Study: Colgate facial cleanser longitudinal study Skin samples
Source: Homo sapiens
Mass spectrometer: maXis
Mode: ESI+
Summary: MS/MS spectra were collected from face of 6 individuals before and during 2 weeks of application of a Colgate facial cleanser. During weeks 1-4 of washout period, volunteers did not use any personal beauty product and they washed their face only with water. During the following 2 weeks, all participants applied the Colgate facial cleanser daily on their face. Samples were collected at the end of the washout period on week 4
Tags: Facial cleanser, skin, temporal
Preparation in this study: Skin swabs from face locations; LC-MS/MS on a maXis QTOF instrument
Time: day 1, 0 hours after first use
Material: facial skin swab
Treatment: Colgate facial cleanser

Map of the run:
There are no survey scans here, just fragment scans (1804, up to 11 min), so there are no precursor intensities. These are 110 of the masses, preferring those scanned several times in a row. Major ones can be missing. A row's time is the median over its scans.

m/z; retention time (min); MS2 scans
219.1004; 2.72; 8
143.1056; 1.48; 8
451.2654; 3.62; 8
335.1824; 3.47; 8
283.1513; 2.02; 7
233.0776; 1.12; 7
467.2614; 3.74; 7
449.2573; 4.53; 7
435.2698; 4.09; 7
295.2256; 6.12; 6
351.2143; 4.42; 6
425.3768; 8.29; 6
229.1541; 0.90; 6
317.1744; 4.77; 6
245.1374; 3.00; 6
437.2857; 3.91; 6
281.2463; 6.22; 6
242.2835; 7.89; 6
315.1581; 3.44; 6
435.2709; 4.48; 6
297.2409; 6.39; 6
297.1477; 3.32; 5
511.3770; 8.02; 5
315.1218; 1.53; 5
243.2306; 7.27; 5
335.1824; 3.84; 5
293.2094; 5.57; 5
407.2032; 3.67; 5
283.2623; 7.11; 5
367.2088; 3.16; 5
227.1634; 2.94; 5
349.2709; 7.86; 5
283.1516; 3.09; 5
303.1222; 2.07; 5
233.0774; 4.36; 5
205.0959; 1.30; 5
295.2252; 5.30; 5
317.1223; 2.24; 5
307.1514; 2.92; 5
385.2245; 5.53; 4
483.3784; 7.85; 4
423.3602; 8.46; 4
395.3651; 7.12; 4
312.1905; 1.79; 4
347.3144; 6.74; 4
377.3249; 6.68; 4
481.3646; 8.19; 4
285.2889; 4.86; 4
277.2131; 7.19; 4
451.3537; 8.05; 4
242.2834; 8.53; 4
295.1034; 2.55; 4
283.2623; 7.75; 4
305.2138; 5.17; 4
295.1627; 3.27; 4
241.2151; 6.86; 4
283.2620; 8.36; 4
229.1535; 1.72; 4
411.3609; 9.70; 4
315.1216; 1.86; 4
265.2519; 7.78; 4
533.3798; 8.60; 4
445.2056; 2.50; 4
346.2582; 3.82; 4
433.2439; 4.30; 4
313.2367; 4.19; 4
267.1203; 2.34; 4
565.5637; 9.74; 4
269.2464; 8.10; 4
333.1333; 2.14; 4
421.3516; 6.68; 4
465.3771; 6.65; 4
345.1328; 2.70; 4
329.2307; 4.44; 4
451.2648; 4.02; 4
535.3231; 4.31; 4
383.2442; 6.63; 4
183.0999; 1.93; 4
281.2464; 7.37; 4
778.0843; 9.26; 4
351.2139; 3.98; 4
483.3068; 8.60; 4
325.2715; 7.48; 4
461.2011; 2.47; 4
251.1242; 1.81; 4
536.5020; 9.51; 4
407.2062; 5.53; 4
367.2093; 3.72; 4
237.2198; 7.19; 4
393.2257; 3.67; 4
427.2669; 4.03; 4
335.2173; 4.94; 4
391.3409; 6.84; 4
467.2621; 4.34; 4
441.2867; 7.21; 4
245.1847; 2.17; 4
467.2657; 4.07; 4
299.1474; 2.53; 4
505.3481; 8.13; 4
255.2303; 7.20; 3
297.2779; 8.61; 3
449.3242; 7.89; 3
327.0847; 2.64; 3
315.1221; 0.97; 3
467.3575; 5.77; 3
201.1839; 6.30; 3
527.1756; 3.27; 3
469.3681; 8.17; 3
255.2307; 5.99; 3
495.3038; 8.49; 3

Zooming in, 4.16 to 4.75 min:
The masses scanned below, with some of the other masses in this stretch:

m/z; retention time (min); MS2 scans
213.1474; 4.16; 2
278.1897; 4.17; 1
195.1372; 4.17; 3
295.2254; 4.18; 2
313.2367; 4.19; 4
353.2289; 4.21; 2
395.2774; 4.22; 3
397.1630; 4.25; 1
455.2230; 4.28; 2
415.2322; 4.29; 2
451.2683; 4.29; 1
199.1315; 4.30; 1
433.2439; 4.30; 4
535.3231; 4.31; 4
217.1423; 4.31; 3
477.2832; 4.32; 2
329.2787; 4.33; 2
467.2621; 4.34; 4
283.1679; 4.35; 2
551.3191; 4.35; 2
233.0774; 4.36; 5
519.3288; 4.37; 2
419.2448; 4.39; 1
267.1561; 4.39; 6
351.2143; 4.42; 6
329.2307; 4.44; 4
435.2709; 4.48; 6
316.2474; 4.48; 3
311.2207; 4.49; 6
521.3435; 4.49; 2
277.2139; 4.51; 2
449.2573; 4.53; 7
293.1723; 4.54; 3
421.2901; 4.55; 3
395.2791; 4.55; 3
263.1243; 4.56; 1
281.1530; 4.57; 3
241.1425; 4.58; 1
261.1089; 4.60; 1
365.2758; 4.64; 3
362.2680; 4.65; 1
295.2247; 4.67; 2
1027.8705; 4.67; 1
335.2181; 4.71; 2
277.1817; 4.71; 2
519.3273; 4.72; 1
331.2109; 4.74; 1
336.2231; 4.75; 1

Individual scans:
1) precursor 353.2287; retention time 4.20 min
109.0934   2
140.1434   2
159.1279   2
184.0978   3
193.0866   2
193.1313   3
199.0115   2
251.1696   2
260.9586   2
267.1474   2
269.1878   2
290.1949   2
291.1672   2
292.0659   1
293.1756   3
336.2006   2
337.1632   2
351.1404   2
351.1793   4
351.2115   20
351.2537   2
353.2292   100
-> Best ion formula, uncertain: C20H33O5+. A better scan would help confirm this.

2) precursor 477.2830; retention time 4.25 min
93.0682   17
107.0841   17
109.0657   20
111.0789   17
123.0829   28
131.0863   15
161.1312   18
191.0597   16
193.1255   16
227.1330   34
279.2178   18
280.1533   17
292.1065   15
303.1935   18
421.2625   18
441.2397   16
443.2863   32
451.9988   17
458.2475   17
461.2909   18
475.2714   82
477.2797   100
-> By mass alone: 131.0863 C10H11+, 109.0657 C7H9O+.

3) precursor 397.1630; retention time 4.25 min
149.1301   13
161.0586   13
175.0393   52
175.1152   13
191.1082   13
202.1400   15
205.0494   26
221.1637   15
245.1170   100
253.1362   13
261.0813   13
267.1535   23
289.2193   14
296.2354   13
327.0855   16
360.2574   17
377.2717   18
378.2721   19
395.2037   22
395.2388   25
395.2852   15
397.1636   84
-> Best ion formula, uncertain: C21H26NaO6+. A better scan would help confirm this.

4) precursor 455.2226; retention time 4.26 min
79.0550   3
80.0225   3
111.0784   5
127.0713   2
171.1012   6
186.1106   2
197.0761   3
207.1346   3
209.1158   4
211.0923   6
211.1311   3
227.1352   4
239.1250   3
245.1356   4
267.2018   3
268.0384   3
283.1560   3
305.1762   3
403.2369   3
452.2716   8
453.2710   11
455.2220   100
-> Composition C21H36NaO9+; not identified further. This ion alone may not settle the call.

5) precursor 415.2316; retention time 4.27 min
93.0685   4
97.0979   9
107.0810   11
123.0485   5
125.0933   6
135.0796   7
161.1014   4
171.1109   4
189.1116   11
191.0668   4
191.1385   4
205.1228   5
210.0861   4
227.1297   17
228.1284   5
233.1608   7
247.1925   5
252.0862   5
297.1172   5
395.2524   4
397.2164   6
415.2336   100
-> Composition C21H35O8+; not identified further. This ion alone may not settle the call.

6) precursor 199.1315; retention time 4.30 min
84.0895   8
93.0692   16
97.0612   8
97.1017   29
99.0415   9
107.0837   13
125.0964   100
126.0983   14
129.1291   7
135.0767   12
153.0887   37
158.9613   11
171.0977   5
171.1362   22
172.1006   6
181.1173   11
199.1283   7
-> Composition C11H19O3+; not identified further. A better scan would help confirm this. Confidence 0.96.
Peak assignments: 93.0692 C7H9+; 97.1017 C7H13+; 125.0964 C8H13O+

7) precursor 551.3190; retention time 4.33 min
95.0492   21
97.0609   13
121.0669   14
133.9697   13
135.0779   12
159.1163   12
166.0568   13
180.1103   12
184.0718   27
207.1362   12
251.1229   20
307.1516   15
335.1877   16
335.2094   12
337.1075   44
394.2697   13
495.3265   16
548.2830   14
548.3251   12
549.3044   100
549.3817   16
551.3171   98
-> By mass alone: 159.1163 C12H15+.

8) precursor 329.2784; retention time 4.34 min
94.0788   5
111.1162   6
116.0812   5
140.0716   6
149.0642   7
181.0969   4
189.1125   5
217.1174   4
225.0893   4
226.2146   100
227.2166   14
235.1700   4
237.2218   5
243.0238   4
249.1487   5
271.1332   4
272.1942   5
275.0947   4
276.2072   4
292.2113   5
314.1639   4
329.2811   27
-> By mass alone: 111.1162 C8H15+. Candidate ion formulas, none certain: C18H37N2O3+, score 0.27.

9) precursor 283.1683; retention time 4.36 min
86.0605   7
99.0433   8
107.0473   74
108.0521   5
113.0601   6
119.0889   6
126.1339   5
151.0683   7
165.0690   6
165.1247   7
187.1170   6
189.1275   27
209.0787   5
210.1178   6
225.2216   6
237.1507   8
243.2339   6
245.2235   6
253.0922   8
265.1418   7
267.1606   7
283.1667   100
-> C19H23O2+; most likely C19H22O2 as [M+H]+. No structure assigned.

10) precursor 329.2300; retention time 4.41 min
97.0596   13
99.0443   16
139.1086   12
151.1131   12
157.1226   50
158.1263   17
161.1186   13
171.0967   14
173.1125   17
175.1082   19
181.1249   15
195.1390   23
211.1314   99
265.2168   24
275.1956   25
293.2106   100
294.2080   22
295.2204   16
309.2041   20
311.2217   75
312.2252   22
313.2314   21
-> Best ion formula, uncertain: C18H33O5+.

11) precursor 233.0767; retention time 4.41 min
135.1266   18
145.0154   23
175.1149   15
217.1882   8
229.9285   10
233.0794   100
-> Best ion formula, uncertain: C11H14NaO4+. A better scan would help confirm this.

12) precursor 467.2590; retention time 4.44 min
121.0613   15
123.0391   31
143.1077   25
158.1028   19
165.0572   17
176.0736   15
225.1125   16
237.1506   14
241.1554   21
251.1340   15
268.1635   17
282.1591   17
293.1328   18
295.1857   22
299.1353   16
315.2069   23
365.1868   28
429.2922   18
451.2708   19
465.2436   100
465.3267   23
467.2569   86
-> By mass alone: 143.1077 C8H15O2+.

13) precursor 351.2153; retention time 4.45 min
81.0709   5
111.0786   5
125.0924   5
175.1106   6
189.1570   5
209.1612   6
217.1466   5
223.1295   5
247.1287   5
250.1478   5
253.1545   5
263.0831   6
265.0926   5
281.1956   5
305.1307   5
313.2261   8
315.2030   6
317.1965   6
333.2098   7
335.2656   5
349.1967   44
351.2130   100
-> Best ion formula, uncertain: C18H32NaO5+. This ion alone may not settle the call.

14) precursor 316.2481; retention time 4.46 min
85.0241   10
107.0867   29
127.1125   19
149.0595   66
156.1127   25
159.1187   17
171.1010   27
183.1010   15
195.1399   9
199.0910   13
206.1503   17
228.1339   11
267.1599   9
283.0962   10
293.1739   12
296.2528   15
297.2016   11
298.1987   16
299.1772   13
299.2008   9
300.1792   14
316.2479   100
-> Best ion formula, uncertain: C17H34NO4+.

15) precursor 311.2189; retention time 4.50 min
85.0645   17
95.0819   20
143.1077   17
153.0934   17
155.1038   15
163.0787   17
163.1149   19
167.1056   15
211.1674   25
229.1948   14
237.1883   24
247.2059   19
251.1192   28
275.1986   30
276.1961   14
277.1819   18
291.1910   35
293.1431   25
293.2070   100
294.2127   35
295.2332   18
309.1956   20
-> Composition C18H31O4+; not identified further. A better scan would help confirm this. Some main peaks are unassigned, so the spectrum may be mixed.

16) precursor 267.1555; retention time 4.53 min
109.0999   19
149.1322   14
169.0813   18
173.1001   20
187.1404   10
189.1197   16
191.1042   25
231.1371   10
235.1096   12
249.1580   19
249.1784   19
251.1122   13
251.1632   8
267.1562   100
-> Best ion formula, uncertain: C13H24NaO4+. A better scan would help confirm this.

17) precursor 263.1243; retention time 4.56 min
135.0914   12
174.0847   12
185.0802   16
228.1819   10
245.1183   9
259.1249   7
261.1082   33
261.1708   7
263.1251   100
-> Best ion formula, uncertain: C13H20NaO4+. A better scan would help confirm this.

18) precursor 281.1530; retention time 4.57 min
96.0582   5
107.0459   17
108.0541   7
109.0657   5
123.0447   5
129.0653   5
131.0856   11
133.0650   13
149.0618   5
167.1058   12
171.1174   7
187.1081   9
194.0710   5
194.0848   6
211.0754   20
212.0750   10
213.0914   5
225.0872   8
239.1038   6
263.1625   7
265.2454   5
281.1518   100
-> C19H21O2+; most likely C19H20O2 as [M+H]+. No structure assigned.

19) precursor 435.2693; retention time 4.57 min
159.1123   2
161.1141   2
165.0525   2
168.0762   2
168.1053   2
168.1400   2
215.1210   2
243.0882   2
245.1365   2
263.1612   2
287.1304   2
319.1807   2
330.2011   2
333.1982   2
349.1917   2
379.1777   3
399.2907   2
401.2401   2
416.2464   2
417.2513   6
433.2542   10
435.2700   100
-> Best ion formula, uncertain: C25H39O6+. A better scan would help confirm this.

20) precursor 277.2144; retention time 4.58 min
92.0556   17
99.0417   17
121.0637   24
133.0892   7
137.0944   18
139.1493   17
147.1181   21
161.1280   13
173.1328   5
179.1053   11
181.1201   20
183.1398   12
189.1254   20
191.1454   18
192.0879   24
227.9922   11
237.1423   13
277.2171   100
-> Best ion formula, uncertain: C18H29O2+. A better scan would help confirm this.

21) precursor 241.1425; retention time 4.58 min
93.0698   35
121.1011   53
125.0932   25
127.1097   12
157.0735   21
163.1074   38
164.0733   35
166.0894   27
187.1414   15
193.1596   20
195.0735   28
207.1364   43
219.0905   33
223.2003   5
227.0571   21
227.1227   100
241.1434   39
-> Best ion formula, uncertain: C13H21O4+. A better scan would help confirm this. Some main peaks are unassigned, so the spectrum may be mixed.

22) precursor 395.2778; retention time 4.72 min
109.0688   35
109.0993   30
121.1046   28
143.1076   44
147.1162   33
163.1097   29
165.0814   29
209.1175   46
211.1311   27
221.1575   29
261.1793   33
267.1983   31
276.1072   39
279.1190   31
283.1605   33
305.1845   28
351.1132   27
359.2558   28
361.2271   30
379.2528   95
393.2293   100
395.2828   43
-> Best ion formula, uncertain: C23H39O5+. Some main peaks are unassigned, so the spectrum may be mixed.

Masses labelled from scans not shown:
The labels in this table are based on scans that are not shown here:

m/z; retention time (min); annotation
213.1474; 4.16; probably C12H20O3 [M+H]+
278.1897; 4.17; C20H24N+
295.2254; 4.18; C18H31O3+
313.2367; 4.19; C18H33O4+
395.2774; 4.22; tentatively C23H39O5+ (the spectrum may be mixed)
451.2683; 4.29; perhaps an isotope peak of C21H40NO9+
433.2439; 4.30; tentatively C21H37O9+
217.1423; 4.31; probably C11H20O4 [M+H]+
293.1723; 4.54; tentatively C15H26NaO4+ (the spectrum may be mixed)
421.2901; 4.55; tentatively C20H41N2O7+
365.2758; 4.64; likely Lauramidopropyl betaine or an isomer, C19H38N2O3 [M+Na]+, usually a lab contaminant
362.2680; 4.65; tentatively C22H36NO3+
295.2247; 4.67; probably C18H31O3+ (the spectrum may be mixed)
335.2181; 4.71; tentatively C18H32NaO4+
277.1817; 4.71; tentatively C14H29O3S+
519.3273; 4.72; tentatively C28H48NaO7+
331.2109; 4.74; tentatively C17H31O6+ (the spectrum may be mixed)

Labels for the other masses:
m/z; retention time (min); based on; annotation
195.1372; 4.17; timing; probably [M+H-H2O]+ of the molecule that gives 213.1474 (C12H20O3)
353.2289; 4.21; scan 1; tentatively C20H33O5+
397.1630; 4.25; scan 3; tentatively C21H26NaO6+
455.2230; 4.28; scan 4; probably C21H36NaO9+
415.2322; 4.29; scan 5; probably C21H35O8+
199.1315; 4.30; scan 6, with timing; probably [M+H-H2O]+ of the molecule that gives 217.1423 (C11H20O4)
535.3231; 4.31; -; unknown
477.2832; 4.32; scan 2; unknown
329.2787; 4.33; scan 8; unknown
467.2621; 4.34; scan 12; unknown
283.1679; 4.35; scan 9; probably C19H22O2 [M+H]+
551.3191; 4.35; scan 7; unknown
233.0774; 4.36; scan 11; tentatively C11H14NaO4+
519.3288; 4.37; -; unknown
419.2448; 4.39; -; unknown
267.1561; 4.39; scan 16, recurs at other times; tentatively C13H24NaO4+ (perhaps background, or a peak's tail)
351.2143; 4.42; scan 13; tentatively C18H32NaO5+
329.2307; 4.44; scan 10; tentatively C18H33O5+
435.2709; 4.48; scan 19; tentatively C25H39O6+
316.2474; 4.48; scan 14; tentatively C17H34NO4+
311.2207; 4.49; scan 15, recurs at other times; probably C18H31O4+ (the spectrum may be mixed) (perhaps background, or a peak's tail)
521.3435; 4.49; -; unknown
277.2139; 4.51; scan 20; tentatively C18H29O2+
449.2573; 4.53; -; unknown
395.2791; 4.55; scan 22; tentatively C23H39O5+ (the spectrum may be mixed)
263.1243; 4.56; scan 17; tentatively C13H20NaO4+
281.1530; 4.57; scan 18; probably C19H20O2 [M+H]+
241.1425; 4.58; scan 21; tentatively C13H21O4+ (the spectrum may be mixed)
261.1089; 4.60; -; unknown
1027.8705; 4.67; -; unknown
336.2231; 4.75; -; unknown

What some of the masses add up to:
- At 4.16 min, 2 masses probably come from one molecule, C12H20O3: 213.1474 [M+H]+ and 195.1372 [M+H-H2O]+.
- At 4.31 min, 2 masses probably come from one molecule, C11H20O4: 217.1423 [M+H]+ and 199.1315 [M+H-H2O]+.